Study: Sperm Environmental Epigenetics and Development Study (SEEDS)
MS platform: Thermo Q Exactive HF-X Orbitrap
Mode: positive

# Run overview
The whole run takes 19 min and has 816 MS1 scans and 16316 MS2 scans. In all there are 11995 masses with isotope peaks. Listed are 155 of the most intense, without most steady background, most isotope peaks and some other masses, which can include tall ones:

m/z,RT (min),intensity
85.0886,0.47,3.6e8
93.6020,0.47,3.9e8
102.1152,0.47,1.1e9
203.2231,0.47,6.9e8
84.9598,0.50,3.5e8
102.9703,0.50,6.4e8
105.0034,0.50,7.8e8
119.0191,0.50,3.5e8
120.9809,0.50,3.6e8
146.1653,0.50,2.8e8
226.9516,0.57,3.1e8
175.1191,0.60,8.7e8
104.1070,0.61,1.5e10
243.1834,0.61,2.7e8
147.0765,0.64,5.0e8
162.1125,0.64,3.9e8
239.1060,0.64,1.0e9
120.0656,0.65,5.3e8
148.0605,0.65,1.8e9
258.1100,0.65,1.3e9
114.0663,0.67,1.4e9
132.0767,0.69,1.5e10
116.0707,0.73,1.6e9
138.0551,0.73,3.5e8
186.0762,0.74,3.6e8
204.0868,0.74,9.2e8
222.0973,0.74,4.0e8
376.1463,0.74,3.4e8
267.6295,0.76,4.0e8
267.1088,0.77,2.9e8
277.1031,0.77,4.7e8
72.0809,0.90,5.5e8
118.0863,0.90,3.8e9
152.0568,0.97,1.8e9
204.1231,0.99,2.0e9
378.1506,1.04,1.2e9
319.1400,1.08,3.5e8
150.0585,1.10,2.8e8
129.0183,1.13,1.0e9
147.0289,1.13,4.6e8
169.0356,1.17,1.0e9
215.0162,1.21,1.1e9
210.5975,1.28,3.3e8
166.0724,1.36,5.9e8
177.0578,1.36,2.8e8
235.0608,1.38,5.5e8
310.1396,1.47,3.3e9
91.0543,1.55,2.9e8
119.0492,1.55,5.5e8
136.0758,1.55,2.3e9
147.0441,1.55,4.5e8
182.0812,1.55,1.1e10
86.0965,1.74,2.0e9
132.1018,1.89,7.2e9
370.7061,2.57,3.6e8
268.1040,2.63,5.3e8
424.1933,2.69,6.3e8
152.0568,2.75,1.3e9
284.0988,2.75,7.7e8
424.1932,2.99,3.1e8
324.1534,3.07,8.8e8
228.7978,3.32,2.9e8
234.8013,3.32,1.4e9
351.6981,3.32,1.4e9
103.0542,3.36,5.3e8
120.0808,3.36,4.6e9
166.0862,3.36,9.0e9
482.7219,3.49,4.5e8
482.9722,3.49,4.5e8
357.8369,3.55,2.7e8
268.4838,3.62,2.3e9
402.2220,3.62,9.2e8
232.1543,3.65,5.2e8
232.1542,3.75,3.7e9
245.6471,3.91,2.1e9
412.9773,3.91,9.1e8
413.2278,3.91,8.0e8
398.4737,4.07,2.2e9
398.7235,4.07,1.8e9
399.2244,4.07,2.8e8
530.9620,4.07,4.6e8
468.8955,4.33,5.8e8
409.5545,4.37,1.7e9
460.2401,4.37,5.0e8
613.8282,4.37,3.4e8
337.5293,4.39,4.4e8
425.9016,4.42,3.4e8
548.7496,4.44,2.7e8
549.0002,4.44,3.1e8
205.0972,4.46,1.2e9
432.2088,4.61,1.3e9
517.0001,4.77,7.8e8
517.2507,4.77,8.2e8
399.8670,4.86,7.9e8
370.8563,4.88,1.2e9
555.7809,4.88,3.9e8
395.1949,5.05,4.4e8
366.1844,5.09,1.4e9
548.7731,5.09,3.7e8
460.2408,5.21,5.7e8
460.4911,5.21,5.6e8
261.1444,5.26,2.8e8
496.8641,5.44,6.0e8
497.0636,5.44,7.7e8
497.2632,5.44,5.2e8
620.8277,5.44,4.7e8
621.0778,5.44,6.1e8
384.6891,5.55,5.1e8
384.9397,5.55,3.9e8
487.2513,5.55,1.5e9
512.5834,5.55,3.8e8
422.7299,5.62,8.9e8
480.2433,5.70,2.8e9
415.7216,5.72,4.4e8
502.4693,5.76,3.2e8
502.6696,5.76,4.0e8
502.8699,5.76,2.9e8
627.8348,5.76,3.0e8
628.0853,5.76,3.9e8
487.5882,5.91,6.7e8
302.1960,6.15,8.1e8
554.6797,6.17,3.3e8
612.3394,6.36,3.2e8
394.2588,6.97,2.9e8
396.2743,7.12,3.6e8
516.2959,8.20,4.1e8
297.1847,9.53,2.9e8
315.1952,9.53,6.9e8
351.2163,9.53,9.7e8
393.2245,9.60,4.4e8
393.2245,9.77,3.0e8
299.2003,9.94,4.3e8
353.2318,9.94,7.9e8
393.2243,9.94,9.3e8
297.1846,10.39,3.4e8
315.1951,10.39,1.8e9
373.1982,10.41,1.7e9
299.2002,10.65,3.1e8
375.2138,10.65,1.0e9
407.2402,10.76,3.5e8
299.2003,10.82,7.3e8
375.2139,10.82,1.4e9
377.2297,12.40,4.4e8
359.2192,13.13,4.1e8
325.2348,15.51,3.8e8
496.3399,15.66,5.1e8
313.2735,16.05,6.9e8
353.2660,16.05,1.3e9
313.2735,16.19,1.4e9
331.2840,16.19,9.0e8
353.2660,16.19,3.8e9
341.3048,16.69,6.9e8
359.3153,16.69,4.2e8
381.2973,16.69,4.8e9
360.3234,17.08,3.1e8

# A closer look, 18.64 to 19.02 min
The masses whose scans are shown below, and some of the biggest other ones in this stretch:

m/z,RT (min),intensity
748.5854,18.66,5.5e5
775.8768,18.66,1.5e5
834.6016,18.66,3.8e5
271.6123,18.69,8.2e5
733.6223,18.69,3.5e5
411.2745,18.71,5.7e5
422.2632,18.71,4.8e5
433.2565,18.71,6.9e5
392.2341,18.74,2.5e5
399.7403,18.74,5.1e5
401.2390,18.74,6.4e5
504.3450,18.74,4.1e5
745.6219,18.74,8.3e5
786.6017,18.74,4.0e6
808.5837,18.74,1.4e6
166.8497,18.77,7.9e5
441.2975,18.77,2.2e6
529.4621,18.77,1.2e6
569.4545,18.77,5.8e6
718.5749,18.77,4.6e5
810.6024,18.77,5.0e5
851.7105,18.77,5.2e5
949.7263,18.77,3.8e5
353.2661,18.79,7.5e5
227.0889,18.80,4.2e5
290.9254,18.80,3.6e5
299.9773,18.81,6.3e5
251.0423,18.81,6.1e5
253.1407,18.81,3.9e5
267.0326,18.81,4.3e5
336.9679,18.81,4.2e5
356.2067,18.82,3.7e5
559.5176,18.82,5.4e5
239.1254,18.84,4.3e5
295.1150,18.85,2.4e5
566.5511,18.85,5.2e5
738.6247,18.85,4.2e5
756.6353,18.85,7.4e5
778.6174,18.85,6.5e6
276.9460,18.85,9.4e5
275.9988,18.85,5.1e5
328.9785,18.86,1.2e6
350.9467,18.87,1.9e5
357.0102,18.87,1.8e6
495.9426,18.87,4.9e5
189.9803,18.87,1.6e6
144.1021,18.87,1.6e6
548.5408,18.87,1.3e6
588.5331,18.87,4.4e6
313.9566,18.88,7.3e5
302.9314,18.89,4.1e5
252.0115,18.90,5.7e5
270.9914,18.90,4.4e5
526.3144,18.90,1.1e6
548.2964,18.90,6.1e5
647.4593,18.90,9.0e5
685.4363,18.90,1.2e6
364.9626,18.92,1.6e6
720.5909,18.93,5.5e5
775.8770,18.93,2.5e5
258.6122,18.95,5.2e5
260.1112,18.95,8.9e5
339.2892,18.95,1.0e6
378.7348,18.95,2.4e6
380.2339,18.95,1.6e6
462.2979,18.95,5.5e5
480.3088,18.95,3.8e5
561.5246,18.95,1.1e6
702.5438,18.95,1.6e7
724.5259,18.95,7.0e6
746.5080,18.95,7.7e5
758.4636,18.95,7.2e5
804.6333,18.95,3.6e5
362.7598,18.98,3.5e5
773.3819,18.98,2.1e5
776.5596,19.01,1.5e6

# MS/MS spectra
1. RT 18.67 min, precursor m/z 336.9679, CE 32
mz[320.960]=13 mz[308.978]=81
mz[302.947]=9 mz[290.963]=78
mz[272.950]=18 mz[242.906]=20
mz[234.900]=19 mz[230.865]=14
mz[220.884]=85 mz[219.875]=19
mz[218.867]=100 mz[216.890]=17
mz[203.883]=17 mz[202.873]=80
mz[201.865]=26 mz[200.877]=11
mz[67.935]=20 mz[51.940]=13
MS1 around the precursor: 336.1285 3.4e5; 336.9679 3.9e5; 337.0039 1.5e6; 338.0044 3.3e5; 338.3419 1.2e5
Reads as inorganic or metal-containing ion. Estimated probability 0.80. The spectrum may be mixed.

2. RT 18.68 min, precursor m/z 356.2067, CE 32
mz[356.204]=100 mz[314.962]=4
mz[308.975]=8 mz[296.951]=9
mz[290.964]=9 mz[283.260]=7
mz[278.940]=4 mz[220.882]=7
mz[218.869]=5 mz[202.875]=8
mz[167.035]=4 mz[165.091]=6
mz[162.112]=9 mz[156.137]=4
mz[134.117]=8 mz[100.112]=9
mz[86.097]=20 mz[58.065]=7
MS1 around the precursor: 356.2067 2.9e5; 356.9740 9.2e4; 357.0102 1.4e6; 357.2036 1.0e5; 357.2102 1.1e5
By mass alone: 162.112 C7H16NO3+, 134.117 C6H16NO2+, 100.112 C6H14N+, 86.097 C5H12N+, 58.065 C3H8N+. Tentative formulas, best first: C18H30NO6+, score 0.24. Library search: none.

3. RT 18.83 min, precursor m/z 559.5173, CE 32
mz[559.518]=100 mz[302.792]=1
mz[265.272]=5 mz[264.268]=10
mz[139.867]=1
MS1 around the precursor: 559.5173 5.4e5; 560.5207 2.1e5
Tentatively N-[2-(hexadecanoylamino)ethyl]hexadecanamide, CCCCCCCCCCCCCCCC(=O)NCCNC(=O)CCCCCCCCCCCCCCC or a related isomer (C34H68N2O2, [M+Na]+). Estimated probability 0.52. Likely class: Fatty Acyls. This ion alone may not settle the call.
Assigned peaks:
- 559.518 C34H68N2NaO2+ precursor
- 264.268 C18H34N+

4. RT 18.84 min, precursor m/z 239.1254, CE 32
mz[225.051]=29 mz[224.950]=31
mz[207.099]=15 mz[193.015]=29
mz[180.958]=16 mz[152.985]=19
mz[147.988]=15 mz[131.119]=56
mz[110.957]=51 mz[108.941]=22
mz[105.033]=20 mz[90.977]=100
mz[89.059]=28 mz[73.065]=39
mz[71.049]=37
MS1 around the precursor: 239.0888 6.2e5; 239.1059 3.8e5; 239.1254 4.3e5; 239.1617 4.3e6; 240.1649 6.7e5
By mass alone: 89.059 C4H9O2+, 73.065 C4H9O+, 71.049 C4H7O+. Formula: undetermined. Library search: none. The spectrum may be mixed.

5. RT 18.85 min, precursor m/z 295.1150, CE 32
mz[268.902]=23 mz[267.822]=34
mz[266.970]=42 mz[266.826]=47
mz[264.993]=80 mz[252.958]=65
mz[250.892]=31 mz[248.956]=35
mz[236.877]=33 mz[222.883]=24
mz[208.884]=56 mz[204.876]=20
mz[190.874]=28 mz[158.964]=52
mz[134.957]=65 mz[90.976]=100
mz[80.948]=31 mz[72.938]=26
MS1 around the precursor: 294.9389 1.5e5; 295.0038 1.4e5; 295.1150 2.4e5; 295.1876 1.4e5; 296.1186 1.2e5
Reads as inorganic or metal-containing ion. Estimated probability 0.80. The spectrum may be mixed.

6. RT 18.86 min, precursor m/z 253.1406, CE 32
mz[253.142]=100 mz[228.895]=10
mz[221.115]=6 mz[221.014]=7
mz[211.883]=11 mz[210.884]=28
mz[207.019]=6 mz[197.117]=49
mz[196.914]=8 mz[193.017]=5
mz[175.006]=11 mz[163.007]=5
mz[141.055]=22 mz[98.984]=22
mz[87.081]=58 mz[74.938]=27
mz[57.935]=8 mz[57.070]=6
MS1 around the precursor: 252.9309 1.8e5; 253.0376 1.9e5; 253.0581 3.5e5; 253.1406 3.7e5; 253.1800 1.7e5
By mass alone: 87.081 C5H11O+, 57.070 C4H9+. Formula: undetermined. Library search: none. The spectrum may be mixed.

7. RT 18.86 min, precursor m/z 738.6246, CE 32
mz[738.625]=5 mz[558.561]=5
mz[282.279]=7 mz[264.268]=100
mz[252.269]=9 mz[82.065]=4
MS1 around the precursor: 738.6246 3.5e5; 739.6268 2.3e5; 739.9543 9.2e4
Probably HexCer 38:1;O2, C44H85NO8, as [M+H-H2O]+. Estimated probability 0.82.
Assigned peaks:
- 738.625 C44H84NO7+ precursor
- 558.561 C38H72NO+
- 282.279 C18H36NO+
- 264.268 C18H34N+
- 252.269 C17H34N+

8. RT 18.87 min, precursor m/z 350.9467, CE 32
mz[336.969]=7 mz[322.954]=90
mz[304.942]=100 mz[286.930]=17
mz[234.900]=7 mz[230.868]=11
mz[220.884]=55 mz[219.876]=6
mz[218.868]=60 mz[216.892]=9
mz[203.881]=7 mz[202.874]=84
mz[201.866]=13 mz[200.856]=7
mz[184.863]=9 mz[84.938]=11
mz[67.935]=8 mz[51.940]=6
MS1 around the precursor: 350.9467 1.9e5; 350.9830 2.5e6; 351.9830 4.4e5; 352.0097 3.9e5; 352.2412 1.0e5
Reads as inorganic or metal-containing ion. Estimated probability 0.80. The spectrum may be mixed.

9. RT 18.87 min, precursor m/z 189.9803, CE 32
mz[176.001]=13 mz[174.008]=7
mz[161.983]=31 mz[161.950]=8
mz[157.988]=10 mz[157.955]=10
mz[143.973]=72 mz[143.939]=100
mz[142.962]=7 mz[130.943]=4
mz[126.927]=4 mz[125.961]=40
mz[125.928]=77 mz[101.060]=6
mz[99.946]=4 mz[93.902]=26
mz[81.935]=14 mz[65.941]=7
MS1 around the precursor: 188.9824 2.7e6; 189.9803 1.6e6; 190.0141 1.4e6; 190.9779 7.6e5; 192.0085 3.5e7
Reads as inorganic or metal-containing ion. Estimated probability 0.80. The spectrum may be mixed.

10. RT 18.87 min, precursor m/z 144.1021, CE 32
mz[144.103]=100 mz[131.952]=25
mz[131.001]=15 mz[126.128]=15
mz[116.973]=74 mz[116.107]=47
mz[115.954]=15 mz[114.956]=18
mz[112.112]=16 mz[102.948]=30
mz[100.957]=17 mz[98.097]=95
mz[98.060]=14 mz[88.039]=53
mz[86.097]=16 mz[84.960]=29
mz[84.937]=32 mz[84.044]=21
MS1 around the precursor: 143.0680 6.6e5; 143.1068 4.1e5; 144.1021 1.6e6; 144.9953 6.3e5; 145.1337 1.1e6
The ion is C7H14NO2+.

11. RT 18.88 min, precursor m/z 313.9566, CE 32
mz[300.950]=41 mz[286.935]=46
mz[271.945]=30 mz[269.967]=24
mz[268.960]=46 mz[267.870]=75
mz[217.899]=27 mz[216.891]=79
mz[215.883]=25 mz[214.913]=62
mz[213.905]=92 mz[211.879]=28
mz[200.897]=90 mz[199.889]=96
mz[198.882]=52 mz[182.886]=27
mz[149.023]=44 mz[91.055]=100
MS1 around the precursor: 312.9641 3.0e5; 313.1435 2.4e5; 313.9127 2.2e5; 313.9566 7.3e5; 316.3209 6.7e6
Reads as inorganic or metal-containing ion. Estimated probability 0.80.

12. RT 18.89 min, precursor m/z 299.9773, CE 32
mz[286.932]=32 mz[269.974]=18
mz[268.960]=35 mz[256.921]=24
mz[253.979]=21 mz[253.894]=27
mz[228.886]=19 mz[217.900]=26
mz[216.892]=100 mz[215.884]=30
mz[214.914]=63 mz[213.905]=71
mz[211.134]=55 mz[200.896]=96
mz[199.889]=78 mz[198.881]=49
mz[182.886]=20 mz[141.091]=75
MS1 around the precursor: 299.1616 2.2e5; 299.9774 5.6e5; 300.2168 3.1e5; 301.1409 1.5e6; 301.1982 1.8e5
Reads as inorganic or metal-containing ion. Estimated probability 0.80. The spectrum may be mixed.

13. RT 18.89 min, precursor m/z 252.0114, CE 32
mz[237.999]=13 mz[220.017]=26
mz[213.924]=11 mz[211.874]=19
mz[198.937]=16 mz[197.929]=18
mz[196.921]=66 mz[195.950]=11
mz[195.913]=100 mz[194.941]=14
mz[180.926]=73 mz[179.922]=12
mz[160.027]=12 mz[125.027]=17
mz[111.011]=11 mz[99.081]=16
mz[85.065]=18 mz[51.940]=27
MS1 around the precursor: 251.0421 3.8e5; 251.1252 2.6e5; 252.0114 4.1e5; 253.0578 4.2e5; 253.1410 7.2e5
Reads as inorganic or metal-containing ion. Estimated probability 0.80.

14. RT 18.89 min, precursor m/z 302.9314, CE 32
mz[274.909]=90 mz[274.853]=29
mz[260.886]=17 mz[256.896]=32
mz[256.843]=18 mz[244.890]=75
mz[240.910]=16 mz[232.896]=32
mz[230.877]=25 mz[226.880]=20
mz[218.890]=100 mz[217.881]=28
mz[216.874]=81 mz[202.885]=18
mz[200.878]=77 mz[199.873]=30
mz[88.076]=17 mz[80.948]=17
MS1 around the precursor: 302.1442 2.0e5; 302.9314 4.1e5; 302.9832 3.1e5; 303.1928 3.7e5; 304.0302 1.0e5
Reads as inorganic or metal-containing ion. Estimated probability 0.80. The spectrum may be mixed.

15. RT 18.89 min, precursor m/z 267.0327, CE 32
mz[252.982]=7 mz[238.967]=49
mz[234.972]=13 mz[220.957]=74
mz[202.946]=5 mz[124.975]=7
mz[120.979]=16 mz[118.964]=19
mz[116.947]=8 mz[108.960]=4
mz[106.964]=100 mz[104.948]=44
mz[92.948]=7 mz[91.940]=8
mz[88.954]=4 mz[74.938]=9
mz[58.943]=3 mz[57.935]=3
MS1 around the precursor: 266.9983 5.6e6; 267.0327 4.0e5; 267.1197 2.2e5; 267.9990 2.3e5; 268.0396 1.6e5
Reads as inorganic or metal-containing ion. Estimated probability 0.80. The spectrum may be mixed.

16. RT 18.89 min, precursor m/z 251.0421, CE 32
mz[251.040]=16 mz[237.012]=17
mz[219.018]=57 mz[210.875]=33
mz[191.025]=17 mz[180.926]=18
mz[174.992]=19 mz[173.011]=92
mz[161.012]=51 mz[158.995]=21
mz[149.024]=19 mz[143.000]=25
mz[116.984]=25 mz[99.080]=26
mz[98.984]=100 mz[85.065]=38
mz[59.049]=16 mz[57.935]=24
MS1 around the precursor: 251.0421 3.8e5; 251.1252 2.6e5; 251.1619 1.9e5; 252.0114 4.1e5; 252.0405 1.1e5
By mass alone: 99.080 C6H11O+, 59.049 C3H7O+. Formula: undetermined. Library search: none. The spectrum may be mixed.

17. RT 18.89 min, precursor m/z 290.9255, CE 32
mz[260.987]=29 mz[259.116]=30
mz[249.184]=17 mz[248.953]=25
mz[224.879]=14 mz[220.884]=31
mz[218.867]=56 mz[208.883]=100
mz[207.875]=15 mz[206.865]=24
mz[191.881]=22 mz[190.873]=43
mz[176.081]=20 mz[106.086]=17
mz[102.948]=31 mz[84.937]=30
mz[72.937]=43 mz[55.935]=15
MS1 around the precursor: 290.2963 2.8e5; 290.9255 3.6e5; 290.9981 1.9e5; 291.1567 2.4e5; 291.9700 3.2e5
Reads as inorganic or metal-containing ion. Estimated probability 0.80. The spectrum may be mixed.

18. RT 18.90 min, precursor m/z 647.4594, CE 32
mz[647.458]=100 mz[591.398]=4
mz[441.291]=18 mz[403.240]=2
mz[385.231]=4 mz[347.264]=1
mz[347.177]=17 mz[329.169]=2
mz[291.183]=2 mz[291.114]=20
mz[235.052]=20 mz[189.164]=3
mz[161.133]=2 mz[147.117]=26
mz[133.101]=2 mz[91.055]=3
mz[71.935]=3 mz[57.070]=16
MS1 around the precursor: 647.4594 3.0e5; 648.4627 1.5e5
[M+H]+ of C42H63O3P; best candidate, uncertain: Irgafos 168, CC(C)(C)c1ccc(OP(Oc2ccc(C(C)(C)C)cc2C(C)(C)C)Oc2ccc(C(C)(C)C)cc2C(C)(C)C)c(C(C)(C)C)c1. Estimated probability 0.50. Likely class: Benzene and substituted derivatives.
Ranked candidates for C42H63O3P [M+H]+:
- 0.50 Irgafos 168, CC(C)(C)c1ccc(OP(Oc2ccc(C(C)(C)C)cc2C(C)(C)C)Oc2ccc(C(C)(C)C)cc2C(C)(C)C)c(C(C)(C)C)c1
- 0.07 tris(3,5-ditert-butylphenyl) phosphite, CC(C)(C)c1cc(OP(Oc2cc(C(C)(C)C)cc(C(C)(C)C)c2)Oc2cc(C(C)(C)C)cc(C(C)(C)C)c2)cc(C(C)(C)C)c1
- 0.43 not listed
Assigned peaks:
- 647.458 C42H64O3P+ precursor
- 591.398 C38H56O3P+ loss of C4H8
- 403.240 C24H36O3P+
- 347.177 C20H28O3P+
- 291.114 C16H20O3P+
- 235.052 C12H12O3P+
- 189.164 C14H21+
- 161.133 C12H17+
- 147.117 C11H15+
- 133.101 C10H13+
- 91.055 C7H7+
- 57.070 C4H9+

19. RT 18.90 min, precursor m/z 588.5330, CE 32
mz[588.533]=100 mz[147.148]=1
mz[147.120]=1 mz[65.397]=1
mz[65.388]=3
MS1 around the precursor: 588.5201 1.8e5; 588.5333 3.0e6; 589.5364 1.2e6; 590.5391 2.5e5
The ion is C36H71NNaO3+. This ion alone may not settle the call.

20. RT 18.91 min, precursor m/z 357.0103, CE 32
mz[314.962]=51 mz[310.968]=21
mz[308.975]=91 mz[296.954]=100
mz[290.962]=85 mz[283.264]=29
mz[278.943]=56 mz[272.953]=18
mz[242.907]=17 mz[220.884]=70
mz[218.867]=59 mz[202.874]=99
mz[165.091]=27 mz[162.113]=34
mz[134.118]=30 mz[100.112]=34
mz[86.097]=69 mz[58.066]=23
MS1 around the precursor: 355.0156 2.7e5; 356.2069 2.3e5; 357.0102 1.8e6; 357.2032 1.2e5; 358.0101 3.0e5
Reads as inorganic or metal-containing ion. Estimated probability 0.80.

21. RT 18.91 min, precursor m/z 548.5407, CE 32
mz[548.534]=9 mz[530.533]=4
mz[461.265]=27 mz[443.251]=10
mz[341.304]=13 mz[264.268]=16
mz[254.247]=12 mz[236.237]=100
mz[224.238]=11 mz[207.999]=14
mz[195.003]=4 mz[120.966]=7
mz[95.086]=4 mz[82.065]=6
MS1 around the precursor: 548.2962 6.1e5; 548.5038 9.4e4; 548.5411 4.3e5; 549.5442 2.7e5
Tentatively the lipid Cer 36:1;O2 (C36H71NO3, [M+H-H2O]+). Estimated probability 0.64. The spectrum may be mixed.
Assigned peaks:
- 548.534 C36H70NO2+ precursor
- 264.268 C18H34N+
- 254.247 C16H32NO+
- 236.237 C16H30N+
- 224.238 C15H30N+
- 82.065 C5H8N+

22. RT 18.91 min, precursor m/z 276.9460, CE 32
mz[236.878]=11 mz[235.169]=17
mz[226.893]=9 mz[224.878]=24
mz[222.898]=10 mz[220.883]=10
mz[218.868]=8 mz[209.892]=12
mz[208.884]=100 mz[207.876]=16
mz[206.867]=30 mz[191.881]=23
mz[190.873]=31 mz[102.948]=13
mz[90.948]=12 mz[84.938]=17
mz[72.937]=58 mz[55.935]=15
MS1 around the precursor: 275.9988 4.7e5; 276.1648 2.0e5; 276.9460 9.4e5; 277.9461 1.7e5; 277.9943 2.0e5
Reads as inorganic or metal-containing ion. Estimated probability 0.80.

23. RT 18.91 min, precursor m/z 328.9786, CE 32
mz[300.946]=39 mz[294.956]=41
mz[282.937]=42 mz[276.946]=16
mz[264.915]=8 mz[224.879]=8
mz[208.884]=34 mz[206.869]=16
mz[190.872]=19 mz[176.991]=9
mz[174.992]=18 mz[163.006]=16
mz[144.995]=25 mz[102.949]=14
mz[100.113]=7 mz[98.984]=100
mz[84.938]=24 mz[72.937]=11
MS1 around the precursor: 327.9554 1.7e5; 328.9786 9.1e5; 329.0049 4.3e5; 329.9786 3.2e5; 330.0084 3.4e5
Reads as inorganic or metal-containing ion. Estimated probability 0.80.

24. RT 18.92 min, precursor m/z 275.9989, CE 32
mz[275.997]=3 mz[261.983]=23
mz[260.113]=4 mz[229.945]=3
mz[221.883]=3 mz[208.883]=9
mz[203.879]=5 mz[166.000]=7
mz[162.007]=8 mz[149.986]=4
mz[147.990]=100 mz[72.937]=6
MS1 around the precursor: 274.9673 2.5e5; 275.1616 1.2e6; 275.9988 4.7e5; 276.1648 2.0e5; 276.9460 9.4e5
Reads as inorganic or metal-containing ion. Estimated probability 0.80.

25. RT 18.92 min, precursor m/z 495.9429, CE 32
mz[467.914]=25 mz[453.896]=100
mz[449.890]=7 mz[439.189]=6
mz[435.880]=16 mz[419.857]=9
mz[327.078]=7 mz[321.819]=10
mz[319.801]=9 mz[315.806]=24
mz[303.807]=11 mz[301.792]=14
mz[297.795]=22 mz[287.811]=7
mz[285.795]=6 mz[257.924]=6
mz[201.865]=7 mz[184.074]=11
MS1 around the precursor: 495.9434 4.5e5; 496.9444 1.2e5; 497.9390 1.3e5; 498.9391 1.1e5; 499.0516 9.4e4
Reads as inorganic or metal-containing ion. Estimated probability 0.80.

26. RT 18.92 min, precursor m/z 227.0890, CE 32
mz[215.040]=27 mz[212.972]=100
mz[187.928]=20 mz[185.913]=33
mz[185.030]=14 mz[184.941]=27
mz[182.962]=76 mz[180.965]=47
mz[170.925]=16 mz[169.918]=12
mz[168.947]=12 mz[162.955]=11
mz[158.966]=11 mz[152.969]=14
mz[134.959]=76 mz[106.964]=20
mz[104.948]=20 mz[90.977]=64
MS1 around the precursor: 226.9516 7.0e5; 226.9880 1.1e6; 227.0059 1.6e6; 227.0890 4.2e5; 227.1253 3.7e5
Reads as inorganic or metal-containing ion. Estimated probability 0.80. The spectrum may be mixed.

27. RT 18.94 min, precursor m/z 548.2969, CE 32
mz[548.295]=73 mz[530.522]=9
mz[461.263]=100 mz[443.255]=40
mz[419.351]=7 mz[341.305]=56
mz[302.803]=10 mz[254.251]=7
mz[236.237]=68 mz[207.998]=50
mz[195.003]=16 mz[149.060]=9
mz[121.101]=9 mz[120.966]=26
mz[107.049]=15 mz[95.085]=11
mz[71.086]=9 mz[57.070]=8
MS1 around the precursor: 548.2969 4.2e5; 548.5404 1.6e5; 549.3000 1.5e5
Tentatively the lipid LPS 18:0 (C24H48NO9P, [M+Na]+). Estimated probability 0.59.
Assigned peaks:
- 548.295 C24H48NNaO9P+ precursor
- 461.263 C21H43NaO7P+ loss of C3H5NO2
- 341.305 C21H41O3+
- 236.237 C16H30N+
- 207.998 C3H8NNaO6P+
- 195.003 C3H9NaO6P+
- 149.060 C9H9O2+
- 121.101 C9H13+
- 107.049 C7H7O+
- 95.085 C7H11+
- 71.086 C5H11+
- 57.070 C4H9+

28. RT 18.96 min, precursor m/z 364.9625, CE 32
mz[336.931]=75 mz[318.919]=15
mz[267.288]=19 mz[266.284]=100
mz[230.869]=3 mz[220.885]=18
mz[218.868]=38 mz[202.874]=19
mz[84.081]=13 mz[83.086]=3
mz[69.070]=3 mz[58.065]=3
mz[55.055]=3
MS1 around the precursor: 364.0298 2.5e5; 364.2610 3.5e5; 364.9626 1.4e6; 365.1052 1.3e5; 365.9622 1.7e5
Reads as inorganic or metal-containing ion. Estimated probability 0.80.

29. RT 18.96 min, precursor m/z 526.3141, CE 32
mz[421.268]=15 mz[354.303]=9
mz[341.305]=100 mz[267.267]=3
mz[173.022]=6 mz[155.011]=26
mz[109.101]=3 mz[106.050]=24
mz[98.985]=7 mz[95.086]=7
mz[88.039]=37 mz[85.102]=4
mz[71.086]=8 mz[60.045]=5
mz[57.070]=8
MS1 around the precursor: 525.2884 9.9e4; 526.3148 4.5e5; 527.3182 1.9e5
Appears at about the same time as scan 27, and the two masses fit one molecule, C24H48NO9P, as [M+Na]+ there and [M+H]+ here. [M+H]+ of C24H48NO9P. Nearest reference: LPS 18:0; the fit is partial. (lysophosphatidylserine).
Assigned peaks:
- 341.305 C21H41O3+
- 173.022 C3H10O6P+
- 155.011 C3H8O5P+
- 109.101 C8H13+
- 106.050 C3H8NO3+
- 98.985 H4O4P+
- 95.086 C7H11+

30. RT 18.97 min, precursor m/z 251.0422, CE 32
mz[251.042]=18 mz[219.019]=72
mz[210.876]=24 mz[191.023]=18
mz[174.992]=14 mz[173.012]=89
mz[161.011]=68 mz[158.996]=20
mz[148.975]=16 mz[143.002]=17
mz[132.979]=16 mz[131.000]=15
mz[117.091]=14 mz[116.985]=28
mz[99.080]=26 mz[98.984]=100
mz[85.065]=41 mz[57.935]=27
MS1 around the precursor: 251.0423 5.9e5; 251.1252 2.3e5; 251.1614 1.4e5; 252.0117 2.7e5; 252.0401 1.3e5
By mass alone: 99.080 C6H11O+, 85.065 C5H9O+. Formula: undetermined. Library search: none.

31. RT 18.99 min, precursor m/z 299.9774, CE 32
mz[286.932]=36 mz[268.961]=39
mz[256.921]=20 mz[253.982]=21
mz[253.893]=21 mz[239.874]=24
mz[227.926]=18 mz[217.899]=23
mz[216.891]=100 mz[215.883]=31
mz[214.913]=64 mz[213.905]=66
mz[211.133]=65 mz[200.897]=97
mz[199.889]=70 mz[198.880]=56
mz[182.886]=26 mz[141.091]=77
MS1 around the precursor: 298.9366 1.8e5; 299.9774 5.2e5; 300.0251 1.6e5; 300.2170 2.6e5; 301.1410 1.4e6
Reads as inorganic or metal-containing ion. Estimated probability 0.80. The spectrum may be mixed.

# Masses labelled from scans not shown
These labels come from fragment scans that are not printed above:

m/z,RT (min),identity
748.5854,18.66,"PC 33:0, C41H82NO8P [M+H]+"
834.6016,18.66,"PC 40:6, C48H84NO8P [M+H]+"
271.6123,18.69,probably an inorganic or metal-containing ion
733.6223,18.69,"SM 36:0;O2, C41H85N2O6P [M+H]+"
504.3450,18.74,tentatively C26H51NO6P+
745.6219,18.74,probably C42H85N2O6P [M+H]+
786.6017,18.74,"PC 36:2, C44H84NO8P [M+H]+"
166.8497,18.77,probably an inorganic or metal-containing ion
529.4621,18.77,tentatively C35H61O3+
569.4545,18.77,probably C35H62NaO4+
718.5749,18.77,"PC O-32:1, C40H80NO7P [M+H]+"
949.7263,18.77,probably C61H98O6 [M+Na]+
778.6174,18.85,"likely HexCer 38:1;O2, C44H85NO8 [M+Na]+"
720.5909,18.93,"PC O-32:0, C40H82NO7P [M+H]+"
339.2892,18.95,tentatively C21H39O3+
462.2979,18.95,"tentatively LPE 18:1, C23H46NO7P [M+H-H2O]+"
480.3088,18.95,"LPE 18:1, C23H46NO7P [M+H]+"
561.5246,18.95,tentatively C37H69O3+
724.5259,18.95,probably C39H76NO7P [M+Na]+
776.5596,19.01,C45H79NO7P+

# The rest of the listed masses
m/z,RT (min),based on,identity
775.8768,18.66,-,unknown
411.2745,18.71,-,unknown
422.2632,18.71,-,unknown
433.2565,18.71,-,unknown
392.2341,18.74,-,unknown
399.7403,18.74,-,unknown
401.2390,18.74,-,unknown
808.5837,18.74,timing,probably [M+Na]+ of the molecule that gives 786.6017 (PC 36:2)
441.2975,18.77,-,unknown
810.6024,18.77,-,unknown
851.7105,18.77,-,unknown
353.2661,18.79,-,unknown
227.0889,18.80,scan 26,probably an inorganic or metal-containing ion
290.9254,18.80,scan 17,probably an inorganic or metal-containing ion
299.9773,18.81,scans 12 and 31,probably an inorganic or metal-containing ion
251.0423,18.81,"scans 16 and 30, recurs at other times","unknown (perhaps background, or a peak's tail)"
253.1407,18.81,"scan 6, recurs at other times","unknown (perhaps background, or a peak's tail)"
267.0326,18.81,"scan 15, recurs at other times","probably an inorganic or metal-containing ion (perhaps background, or a peak's tail)"
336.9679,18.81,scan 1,probably an inorganic or metal-containing ion
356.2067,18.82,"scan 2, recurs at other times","unknown (perhaps background, or a peak's tail)"
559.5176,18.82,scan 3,"tentatively N-[2-(hexadecanoylamino)ethyl]hexadecanamide or an isomer, C34H68N2O2 [M+Na]+, usually a lab contaminant"
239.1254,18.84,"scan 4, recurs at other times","unknown (perhaps background, or a peak's tail)"
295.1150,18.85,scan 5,probably an inorganic or metal-containing ion
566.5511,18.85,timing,probably [M+H]+ of the molecule that gives 548.5408 (tentatively Cer 36:1;O2)
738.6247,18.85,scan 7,"likely HexCer 38:1;O2, C44H85NO8 [M+H-H2O]+"
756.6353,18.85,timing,probably [M+H]+ of the molecule that gives 778.6174 (likely HexCer 38:1;O2)
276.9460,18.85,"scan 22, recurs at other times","probably an inorganic or metal-containing ion (perhaps background, or a peak's tail)"
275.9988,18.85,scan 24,probably an inorganic or metal-containing ion
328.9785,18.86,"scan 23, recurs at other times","probably an inorganic or metal-containing ion (perhaps background, or a peak's tail)"
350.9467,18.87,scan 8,probably an inorganic or metal-containing ion
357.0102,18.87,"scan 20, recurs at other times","probably an inorganic or metal-containing ion (perhaps background, or a peak's tail)"
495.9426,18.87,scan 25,probably an inorganic or metal-containing ion
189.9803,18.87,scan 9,probably an inorganic or metal-containing ion
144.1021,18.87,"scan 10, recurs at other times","probably C7H14NO2+ (perhaps background, or a peak's tail)"
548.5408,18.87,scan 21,"tentatively Cer 36:1;O2, C36H71NO3 [M+H-H2O]+ (the spectrum may be mixed)"
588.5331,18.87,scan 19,probably C36H71NNaO3+
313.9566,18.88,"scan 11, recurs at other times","probably an inorganic or metal-containing ion (perhaps background, or a peak's tail)"
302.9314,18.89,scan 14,probably an inorganic or metal-containing ion
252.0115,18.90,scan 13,probably an inorganic or metal-containing ion
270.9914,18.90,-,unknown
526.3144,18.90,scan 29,"tentatively LPS 18:0 or an isomer, C24H48NO9P [M+H]+"
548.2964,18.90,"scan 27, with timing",probably [M+Na]+ of the molecule that gives 526.3144 (tentatively LPS 18:0 or an isomer)
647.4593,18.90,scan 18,"tentatively Irgafos 168, C42H63O3P [M+H]+, usually a lab contaminant"
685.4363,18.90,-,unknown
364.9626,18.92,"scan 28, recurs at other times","probably an inorganic or metal-containing ion (perhaps background, or a peak's tail)"
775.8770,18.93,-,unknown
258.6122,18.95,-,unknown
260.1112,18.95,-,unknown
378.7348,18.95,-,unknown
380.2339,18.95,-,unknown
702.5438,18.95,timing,probably [M+H]+ of the molecule that gives 724.5259 (C39H76NO7P)
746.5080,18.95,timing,probably [M+2Na-H]+ of the molecule that gives 724.5259 (C39H76NO7P)
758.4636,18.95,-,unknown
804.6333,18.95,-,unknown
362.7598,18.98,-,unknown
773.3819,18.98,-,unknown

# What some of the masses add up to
- At 18.74 min, 2 masses probably come from one molecule, PC 36:2 (C44H84NO8P): 786.6017 [M+H]+ and 808.5837 [M+Na]+.
- At 18.85 min, 2 masses probably come from one molecule, likely HexCer 38:1;O2 (C44H85NO8): 778.6174 [M+Na]+ and 756.6353 [M+H]+.
- At 18.87 min, 2 masses probably come from one molecule, tentatively Cer 36:1;O2 (C36H71NO3): 548.5408 [M+H-H2O]+ and 566.5511 [M+H]+.
- At 18.90 min, 2 masses probably come from one molecule, tentatively LPS 18:0 or an isomer (C24H48NO9P): 526.3144 [M+H]+ and 548.2964 [M+Na]+.
- At 18.95 min, 3 masses probably come from one molecule, C39H76NO7P: 724.5259 [M+Na]+, 702.5438 [M+H]+ and 746.5080 [M+2Na-H]+.